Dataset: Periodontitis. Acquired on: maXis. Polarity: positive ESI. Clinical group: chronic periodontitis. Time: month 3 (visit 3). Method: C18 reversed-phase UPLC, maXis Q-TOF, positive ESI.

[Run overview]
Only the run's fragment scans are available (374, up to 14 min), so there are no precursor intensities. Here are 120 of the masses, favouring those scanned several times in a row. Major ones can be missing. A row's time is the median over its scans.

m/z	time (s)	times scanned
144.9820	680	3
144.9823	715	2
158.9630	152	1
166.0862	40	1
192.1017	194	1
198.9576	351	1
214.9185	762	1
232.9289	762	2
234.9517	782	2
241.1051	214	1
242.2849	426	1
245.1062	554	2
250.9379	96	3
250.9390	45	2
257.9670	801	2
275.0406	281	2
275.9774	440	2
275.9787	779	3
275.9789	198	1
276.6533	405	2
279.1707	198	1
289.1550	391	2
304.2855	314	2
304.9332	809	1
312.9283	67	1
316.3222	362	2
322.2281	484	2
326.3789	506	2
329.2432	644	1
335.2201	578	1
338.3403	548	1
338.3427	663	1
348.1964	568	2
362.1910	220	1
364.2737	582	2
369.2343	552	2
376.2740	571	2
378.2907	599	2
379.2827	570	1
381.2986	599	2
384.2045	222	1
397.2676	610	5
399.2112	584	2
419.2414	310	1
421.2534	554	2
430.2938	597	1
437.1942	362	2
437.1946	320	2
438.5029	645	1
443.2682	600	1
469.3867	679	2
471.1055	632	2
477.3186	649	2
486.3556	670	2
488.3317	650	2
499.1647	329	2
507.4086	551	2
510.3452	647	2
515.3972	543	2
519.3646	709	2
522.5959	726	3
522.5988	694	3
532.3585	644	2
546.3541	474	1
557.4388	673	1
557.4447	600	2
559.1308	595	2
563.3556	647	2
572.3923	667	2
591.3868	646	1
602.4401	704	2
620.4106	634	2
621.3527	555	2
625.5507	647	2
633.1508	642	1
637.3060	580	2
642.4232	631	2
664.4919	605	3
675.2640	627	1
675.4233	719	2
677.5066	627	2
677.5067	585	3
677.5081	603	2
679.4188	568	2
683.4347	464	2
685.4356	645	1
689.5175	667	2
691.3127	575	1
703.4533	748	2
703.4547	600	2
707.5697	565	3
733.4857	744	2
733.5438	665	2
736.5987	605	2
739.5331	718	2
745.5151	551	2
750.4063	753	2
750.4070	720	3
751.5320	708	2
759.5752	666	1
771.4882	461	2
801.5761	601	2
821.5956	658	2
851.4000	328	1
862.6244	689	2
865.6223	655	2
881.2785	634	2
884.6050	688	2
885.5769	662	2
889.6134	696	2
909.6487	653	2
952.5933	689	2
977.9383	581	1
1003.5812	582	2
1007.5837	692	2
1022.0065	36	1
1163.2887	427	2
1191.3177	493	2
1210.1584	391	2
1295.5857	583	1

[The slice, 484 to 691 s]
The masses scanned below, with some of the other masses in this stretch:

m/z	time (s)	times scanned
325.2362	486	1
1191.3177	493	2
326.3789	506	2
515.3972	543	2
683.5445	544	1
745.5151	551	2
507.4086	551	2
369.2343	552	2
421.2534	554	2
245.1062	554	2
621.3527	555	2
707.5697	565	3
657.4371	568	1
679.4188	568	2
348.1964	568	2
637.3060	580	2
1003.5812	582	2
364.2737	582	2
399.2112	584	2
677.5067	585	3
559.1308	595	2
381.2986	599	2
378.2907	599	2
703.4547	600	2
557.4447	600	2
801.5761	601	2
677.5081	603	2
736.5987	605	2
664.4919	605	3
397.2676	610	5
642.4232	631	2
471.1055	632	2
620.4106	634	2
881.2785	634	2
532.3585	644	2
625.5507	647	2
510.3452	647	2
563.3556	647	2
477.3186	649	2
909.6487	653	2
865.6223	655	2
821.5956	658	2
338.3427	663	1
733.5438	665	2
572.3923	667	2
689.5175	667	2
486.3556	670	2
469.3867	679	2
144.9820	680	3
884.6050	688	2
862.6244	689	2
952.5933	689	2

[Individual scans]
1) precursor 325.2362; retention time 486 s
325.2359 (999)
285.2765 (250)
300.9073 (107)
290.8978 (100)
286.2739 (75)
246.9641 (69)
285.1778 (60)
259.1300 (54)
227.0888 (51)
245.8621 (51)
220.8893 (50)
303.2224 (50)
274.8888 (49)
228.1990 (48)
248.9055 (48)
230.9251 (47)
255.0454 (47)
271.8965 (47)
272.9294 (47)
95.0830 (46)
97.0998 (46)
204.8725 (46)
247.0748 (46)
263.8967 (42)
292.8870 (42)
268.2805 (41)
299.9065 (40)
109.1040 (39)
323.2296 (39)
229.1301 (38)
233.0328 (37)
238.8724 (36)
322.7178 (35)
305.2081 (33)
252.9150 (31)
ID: Ion formula probably C19H33O4+. The call may need more than this one scan.

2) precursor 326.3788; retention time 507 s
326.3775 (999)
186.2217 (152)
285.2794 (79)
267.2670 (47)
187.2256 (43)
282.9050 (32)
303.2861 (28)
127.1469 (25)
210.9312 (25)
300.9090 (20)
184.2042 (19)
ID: [M]+ of C22H48N; a weak lead is Didecyl-dimethylammonium, CCCCCCCCCC[N+](C)(C)CCCCCCCCCC or something close to it.

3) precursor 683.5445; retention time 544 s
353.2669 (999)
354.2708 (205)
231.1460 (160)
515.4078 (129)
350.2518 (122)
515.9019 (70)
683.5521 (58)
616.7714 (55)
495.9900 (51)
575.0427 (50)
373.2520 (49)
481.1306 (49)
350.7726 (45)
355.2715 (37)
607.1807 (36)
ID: Ion formula C38H76NaO8+; adduct and structure open.

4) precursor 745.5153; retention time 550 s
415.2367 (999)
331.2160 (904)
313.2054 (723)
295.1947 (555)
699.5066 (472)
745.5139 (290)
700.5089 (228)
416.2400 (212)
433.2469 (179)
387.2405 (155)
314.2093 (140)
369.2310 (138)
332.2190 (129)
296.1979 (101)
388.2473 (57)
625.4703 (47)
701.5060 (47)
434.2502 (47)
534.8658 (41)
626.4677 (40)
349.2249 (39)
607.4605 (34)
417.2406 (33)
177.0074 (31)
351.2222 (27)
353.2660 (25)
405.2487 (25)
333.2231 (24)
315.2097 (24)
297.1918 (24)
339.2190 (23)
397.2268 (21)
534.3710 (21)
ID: Tentative formulas, best first: C46H69N2O6+, score 0.13. Losses from the precursor: CH2O2 to 699.5066.

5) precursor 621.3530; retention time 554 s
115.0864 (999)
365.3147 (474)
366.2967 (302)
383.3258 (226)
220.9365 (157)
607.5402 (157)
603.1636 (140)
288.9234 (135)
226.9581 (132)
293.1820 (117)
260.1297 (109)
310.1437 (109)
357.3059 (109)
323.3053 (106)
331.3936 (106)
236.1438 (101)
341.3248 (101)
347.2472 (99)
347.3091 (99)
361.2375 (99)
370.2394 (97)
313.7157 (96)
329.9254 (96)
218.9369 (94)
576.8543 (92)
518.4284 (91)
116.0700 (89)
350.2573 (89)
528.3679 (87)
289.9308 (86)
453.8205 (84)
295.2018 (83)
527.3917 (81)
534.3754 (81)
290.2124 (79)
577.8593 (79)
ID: Unknown.

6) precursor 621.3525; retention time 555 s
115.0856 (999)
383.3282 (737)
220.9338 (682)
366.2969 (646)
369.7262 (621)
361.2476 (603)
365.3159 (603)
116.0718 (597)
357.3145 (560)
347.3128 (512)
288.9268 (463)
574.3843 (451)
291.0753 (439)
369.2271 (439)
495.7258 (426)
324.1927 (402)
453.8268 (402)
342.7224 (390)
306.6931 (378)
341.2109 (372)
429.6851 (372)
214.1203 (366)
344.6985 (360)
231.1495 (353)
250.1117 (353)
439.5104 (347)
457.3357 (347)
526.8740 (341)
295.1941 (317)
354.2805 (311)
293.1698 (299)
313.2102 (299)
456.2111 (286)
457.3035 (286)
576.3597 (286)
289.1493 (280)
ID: Unassigned.

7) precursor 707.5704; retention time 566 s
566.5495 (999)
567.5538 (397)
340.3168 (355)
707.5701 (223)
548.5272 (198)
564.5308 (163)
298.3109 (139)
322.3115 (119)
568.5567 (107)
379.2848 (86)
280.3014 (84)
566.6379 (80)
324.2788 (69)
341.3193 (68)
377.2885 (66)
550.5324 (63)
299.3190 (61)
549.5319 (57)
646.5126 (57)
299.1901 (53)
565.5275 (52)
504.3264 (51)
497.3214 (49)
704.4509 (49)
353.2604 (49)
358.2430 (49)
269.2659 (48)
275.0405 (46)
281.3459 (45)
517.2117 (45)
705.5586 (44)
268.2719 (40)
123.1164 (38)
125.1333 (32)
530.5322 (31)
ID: Probably PE-Cer 36:0;O3, C38H79N2O7P, as [M+H]+.
Peak assignments:
  280.3014: C19H38N+
  298.3109: C19H40NO+
  322.3115: C21H40NO+
  566.5495: C36H72NO3+ loss of C2H8NO4P
  646.5126: C36H73NO6P+ loss of C2H7NO
  707.5701: C38H80N2O7P+ (precursor)

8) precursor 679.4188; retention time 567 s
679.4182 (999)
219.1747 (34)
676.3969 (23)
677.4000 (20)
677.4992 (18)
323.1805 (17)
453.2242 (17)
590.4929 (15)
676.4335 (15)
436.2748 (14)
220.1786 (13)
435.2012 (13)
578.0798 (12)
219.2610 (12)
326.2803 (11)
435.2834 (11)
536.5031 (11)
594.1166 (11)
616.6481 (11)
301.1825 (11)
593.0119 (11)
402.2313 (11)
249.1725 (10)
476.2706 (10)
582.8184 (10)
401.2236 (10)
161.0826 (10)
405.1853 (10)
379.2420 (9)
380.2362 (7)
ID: Ion formula C39H60NaO8+; adduct and structure open. This ion alone may not settle the call.

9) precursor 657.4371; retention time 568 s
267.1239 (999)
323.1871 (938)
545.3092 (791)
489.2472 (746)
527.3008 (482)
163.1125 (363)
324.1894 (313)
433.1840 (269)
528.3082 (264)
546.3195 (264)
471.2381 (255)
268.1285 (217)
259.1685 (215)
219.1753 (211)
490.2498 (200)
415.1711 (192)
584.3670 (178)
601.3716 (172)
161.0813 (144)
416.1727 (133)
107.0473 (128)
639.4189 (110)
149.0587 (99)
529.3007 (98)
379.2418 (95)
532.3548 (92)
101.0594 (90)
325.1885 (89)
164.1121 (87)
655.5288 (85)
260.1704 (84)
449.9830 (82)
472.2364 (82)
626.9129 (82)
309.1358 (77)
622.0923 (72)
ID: Tentatively CC(C)(C)c1cc(CCC(=O)OCC(CO)(CO)COC(=O)CCc2cc(C(C)(C)C)c(O)c(C(C)(C)C)c2)cc(C(C)(C)C)c1O (C39H60O8, [M+H]+). Class: Benzene and substituted derivatives.
Candidates for C39H60O8 [M+H]+, with the chance of each:
  58% CC(C)(C)c1cc(CCC(=O)OCC(CO)(CO)COC(=O)CCc2cc(C(C)(C)C)c(O)c(C(C)(C)C)c2)cc(C(C)(C)C)c1O
  4% CC(C)(C)c1cc(CCC(=O)OCC(C)(COC(=O)CCc2cc(C(C)(C)C)c(O)c(C(C)(C)C)c2)C(O)O)cc(C(C)(C)C)c1O
  38% other
Peak assignments:
  101.0594: C5H9O2+
  149.0587: C9H9O2+
  161.0813: C7H13O4+
  163.1125: C11H15O+
  219.1753: C15H23O+
  259.1685: C17H23O2+
  267.1239: C14H19O5+
  309.1358: C16H21O6+
  323.1871: C18H27O5+
  325.1885: C14H29O8+
  433.1840: C23H29O8+
  471.2381: C27H35O7+ loss of C12H26O
  489.2472: C27H37O8+ loss of C12H24
  527.3008: C31H43O7+ loss of C8H18O
  545.3092: C31H45O8+ loss of C8H16
  601.3716: C35H53O8+ loss of C4H8

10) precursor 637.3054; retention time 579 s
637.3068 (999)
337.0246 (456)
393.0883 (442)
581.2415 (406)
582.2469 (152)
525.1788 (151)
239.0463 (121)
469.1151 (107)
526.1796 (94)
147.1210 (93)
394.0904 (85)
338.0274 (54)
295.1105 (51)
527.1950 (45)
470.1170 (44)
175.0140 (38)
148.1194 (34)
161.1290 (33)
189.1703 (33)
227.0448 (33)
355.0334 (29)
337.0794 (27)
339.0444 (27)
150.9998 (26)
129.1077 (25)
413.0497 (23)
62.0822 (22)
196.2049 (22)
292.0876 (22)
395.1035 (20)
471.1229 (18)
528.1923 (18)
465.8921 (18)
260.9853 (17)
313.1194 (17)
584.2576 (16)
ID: Ion formula probably C33H51O8P2+.
Candidates for C33H50O8P2 [M+H]+, with the chance of each:
  47% CC(C)(C)c1ccc(OP2(=O)OCC3(CO2)COP(=O)(Oc2ccc(C(C)(C)C)cc2C(C)(C)C)OC3)c(C(C)(C)C)c1
  53% other
Peak assignments:
  175.0140: C6H8O4P+
  227.0448: C10H12O4P+
  393.0883: C15H23O8P2+
  395.1035: C15H25O8P2+
  469.1151: C21H27O8P2+ loss of C12H24
  525.1788: C25H35O8P2+ loss of C8H16
  527.1950: C25H37O8P2+ loss of C8H14
  581.2415: C29H43O8P2+ loss of C4H8
  637.3068: C33H51O8P2+ (precursor)

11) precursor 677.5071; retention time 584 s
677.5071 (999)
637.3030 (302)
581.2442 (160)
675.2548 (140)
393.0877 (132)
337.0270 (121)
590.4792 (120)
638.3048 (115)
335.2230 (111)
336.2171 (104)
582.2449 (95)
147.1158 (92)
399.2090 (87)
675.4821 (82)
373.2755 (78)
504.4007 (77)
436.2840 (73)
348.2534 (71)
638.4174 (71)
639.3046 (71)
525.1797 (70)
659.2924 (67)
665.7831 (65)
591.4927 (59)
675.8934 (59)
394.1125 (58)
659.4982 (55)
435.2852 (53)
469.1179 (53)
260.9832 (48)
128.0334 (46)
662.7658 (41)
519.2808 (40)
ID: Ion formula probably C37H70N2NaO7+. This ion alone may not settle the call.

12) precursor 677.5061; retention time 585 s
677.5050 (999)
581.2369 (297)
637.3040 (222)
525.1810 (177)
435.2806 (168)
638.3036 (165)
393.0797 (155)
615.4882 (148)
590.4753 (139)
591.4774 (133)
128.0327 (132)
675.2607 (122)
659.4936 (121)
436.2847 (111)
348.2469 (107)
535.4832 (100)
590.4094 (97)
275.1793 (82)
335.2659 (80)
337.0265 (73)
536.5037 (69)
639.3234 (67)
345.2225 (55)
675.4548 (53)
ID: Ion formula probably C37H70N2NaO7+. This ion alone may not settle the call.

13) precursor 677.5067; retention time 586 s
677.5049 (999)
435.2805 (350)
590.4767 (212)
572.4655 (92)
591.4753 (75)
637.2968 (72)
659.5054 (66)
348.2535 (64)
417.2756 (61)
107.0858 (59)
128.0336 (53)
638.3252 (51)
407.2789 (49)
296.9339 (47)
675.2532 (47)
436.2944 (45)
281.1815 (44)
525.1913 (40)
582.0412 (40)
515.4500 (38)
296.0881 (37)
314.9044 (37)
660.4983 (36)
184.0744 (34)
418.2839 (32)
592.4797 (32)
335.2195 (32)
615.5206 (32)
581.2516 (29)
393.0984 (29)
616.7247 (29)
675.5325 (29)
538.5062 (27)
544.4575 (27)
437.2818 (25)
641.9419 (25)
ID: Ion formula probably C37H70N2NaO7+.
Candidates for C37H70N2O7 [M+Na]+, with the chance of each:
  43% CC(C)CCCCCCCCCCCC(=O)OC(CCCCCCCCCCCC(C)C)CC(=O)NCC(=O)NC(CO)C(=O)O
  57% other
Peak assignments:
  107.0858: C8H11+
  281.1815: C13H26N2NaO3+
  417.2756: C22H38N2NaO4+
  418.2839: C21H40NO7+
  435.2805: C22H40N2NaO5+
  544.4575: C31H62NO6+ loss of C6H8NNaO
  659.5054: C37H68N2NaO6+ loss of H2O
  677.5049: C37H70N2NaO7+ (precursor)

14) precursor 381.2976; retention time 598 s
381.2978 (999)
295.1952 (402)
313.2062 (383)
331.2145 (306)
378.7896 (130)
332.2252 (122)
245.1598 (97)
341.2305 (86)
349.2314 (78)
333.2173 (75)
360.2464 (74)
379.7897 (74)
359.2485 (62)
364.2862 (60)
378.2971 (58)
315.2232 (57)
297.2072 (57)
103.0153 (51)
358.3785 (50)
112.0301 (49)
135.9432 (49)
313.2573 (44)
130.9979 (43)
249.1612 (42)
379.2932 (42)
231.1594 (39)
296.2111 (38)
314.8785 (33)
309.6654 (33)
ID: Ion formula probably C21H42NaO4+. This ion alone may not settle the call. Much of the strong signal is not assigned to this ion.

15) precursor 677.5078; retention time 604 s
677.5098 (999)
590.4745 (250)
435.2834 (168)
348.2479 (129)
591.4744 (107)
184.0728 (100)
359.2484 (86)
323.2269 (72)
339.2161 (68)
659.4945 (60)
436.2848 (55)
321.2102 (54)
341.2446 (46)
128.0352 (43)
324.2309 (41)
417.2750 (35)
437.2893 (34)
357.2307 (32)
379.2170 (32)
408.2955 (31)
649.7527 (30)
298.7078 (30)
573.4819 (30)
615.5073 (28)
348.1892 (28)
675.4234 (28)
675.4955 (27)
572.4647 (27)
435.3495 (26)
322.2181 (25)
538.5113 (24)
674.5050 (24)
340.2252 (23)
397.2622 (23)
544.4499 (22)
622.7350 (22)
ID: Tentative formulas, best first: C37H70N2NaO7+, score 0.18; C39H69N2O7+, score 0.13. Losses from the precursor: H2O to 659.4945.

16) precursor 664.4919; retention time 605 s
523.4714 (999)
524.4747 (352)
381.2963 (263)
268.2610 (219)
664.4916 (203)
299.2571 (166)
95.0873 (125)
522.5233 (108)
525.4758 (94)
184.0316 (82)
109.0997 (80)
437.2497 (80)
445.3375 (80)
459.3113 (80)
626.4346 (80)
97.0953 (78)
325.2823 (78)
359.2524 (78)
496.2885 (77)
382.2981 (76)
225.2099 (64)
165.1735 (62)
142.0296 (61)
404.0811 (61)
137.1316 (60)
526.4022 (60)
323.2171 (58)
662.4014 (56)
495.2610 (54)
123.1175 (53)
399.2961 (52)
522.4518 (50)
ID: Level 3: PE 30:0 | C35H70NO8P | [M+H]+.
Peak assignments:
  95.0873: C7H11+
  109.0997: C8H13+
  123.1175: C9H15+
  137.1316: C10H17+
  268.2610: C17H34NO+
  299.2571: C18H35O3+
  459.3113: C21H48O8P+
  522.4518: C32H60NO4+
  522.5233: C34H68NO2+ loss of CH3O6P
  523.4714: C33H63O4+ loss of C2H8NO4P
  664.4916: C35H71NO8P+ (precursor)

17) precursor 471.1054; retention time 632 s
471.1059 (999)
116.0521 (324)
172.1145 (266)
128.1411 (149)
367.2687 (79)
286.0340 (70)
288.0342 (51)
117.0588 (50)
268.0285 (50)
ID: Reads as aluminium adduct ion (AlC17H25O12Na+).

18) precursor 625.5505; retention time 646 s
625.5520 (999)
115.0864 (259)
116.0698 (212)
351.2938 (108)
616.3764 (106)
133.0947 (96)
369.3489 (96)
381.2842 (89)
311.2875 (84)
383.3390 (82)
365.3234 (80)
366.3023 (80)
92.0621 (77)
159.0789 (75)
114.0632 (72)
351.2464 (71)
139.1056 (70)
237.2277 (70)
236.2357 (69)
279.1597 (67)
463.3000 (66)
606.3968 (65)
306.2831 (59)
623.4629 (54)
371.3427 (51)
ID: Unknown.

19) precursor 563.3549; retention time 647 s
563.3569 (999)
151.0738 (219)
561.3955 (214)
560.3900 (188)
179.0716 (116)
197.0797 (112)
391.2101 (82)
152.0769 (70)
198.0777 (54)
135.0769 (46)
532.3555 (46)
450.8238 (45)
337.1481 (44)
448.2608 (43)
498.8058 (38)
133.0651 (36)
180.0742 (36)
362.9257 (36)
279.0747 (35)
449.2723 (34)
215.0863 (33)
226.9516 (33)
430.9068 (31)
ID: Ion formula probably C30H52NaO8+.

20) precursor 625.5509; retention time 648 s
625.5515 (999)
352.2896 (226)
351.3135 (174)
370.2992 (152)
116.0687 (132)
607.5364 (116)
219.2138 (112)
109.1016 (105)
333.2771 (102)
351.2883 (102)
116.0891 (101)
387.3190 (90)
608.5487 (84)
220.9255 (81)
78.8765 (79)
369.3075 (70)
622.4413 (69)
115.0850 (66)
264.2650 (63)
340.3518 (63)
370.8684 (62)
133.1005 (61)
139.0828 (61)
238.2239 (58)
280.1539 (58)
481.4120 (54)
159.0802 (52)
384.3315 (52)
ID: Ion formula probably C37H73N2O5+.

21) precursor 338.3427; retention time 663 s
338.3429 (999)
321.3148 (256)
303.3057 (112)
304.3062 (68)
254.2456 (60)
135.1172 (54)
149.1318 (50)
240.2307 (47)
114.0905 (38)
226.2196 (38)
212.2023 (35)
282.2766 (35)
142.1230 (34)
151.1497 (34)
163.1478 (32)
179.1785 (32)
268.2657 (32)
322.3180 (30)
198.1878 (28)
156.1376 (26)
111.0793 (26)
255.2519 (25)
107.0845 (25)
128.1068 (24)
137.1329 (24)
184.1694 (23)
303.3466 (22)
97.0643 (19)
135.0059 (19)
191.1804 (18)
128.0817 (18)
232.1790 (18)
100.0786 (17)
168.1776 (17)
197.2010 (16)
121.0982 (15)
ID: Tentative: FA 22:1 amide (C22H43NO, [M+H]+).
Peak assignments:
  114.0905: C6H12NO+
  128.1068: C7H14NO+
  135.1172: C10H15+
  137.1329: C10H17+
  142.1230: C8H16NO+ loss of C14H28
  149.1318: C11H17+
  151.1497: C11H19+ loss of C11H25NO
  156.1376: C9H18NO+ loss of C13H26
  163.1478: C12H19+
  184.1694: C11H22NO+ loss of C11H22
  198.1878: C12H24NO+ loss of C10H20
  212.2023: C13H26NO+ loss of C9H18
  226.2196: C14H28NO+ loss of C8H16
  240.2307: C15H30NO+ loss of C7H14
  254.2456: C16H32NO+ loss of C6H12
  268.2657: C17H34NO+ loss of C5H10
  282.2766: C18H36NO+ loss of C4H8
  303.3057: C22H39+ loss of H2O + NH3
  321.3148: C22H41O+ loss of NH3
  338.3429: C22H44NO+ (precursor)

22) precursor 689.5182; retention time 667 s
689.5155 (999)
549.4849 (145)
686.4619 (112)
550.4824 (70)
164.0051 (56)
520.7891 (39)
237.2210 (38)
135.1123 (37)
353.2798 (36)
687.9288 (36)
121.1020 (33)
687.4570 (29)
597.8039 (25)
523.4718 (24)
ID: Ion C38H74O8P+, likely [M+H]+ of C38H73O8P; structure open. A better scan would help confirm this.
Candidates for C38H73O8P [M+H]+, with the chance of each:
  28% CCCCCCC=CCCCCCCCC(=O)OC(COC(=O)CCCCCCCCCCCCCCC)COP(=O)(O)OCCC
  72% other
Peak assignments:
  121.1020: C9H13+
  237.2210: C16H29O+
  353.2798: C18H42O4P+
  523.4718: C33H63O4+ loss of C5H11O4P
  689.5155: C38H74O8P+ (precursor)

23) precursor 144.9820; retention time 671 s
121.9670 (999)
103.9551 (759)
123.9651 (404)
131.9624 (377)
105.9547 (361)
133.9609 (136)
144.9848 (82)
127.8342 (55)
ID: Reads as inorganic or metal-containing ion.

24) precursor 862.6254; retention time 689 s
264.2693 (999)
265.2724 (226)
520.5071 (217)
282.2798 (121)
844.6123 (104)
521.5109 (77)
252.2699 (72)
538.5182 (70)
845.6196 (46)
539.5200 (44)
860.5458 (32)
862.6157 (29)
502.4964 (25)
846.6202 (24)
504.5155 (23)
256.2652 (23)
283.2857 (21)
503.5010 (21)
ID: Lipid Hex2Cer 18:1;O2/16:0 (C46H87NO13, [M+H]+), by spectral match. Class: dihexosylceramide.
Peak assignments:
  252.2699: C17H34N+
  256.2652: C16H34NO+
  264.2693: C18H34N+
  282.2798: C18H36NO+
  502.4964: C34H64NO+
  504.5155: C34H66NO+
  520.5071: C34H66NO2+
  538.5182: C34H68NO3+
  844.6123: C46H86NO12+ loss of H2O

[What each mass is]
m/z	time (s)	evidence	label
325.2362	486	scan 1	tentatively C19H33O4+
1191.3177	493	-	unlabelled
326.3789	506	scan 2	tentatively Didecyl-dimethylammonium or an isomer, C22H48N [M]+, usually a lab contaminant
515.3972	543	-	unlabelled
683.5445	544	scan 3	C38H76NaO8+
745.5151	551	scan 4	unlabelled
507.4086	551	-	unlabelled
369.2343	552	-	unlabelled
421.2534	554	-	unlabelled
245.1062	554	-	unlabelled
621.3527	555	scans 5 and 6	unlabelled
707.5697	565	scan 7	likely PE-Cer 36:0;O3, C38H79N2O7P [M+H]+
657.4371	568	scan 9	tentatively CC(C)(C)c1cc(CCC(=O)OCC(CO)(CO)COC(=O)CCc2cc(C(C)(C)C)c(O)c(C(C)(C)C)c2)cc(C(C)(C)C)c1O, C39H60O8 [M+H]+, usually a lab contaminant
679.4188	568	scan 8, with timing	probably [M+Na]+ of the molecule that gives 657.4371 (C39H60O8), usually a lab contaminant
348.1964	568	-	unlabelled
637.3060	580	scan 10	tentatively C33H51O8P2+
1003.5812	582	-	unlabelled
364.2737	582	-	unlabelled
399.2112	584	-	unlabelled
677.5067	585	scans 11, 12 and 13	tentatively C37H70N2NaO7+
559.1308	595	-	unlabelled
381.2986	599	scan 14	tentatively C21H42NaO4+ (the spectrum may be mixed)
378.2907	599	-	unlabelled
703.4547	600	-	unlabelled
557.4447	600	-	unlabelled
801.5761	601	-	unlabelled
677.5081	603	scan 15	unlabelled
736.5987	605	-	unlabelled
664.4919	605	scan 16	PE 30:0, C35H70NO8P [M+H]+
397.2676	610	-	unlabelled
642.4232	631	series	likely an ethoxylated polymer, one of a series 44.026 Da apart in neutral mass
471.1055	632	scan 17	probably an aluminium adduct ion
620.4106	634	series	likely an ethoxylated polymer, one of a series 44.026 Da apart in neutral mass
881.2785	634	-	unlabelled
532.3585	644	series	likely an ethoxylated polymer, one of a series 44.026 Da apart in neutral mass
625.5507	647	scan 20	tentatively C37H73N2O5+
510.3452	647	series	likely an ethoxylated polymer, one of a series 44.026 Da apart in neutral mass
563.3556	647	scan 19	tentatively C30H52NaO8+
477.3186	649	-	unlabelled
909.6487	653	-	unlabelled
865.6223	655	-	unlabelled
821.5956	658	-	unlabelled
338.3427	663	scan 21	tentatively FA 22:1 amide or an isomer, C22H43NO [M+H]+, usually a lab contaminant
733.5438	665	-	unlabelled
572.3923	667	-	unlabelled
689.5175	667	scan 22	probably C38H73O8P [M+H]+
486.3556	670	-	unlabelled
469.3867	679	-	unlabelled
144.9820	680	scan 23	probably an inorganic or metal-containing ion
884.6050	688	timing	probably [M+Na]+ of the molecule that gives 862.6244 (putatively Hex2Cer 18:1;O2/16:0)
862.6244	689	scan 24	putatively Hex2Cer 18:1;O2/16:0, C46H87NO13 [M+H]+
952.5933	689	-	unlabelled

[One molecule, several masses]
- At 568 s, 2 masses probably come from one molecule, tentatively CC(C)(C)c1cc(CCC(=O)OCC(CO)(CO)COC(=O)CCc2cc(C(C)(C)C)c(O)c(C(C)(C)C)c2)cc(C(C)(C)C)c1O (C39H60O8), usually a lab contaminant: 657.4371 [M+H]+ and 679.4188 [M+Na]+.
- At 689 s, 2 masses probably come from one molecule, putatively Hex2Cer 18:1;O2/16:0 (C46H87NO13): 862.6244 [M+H]+ and 884.6050 [M+Na]+.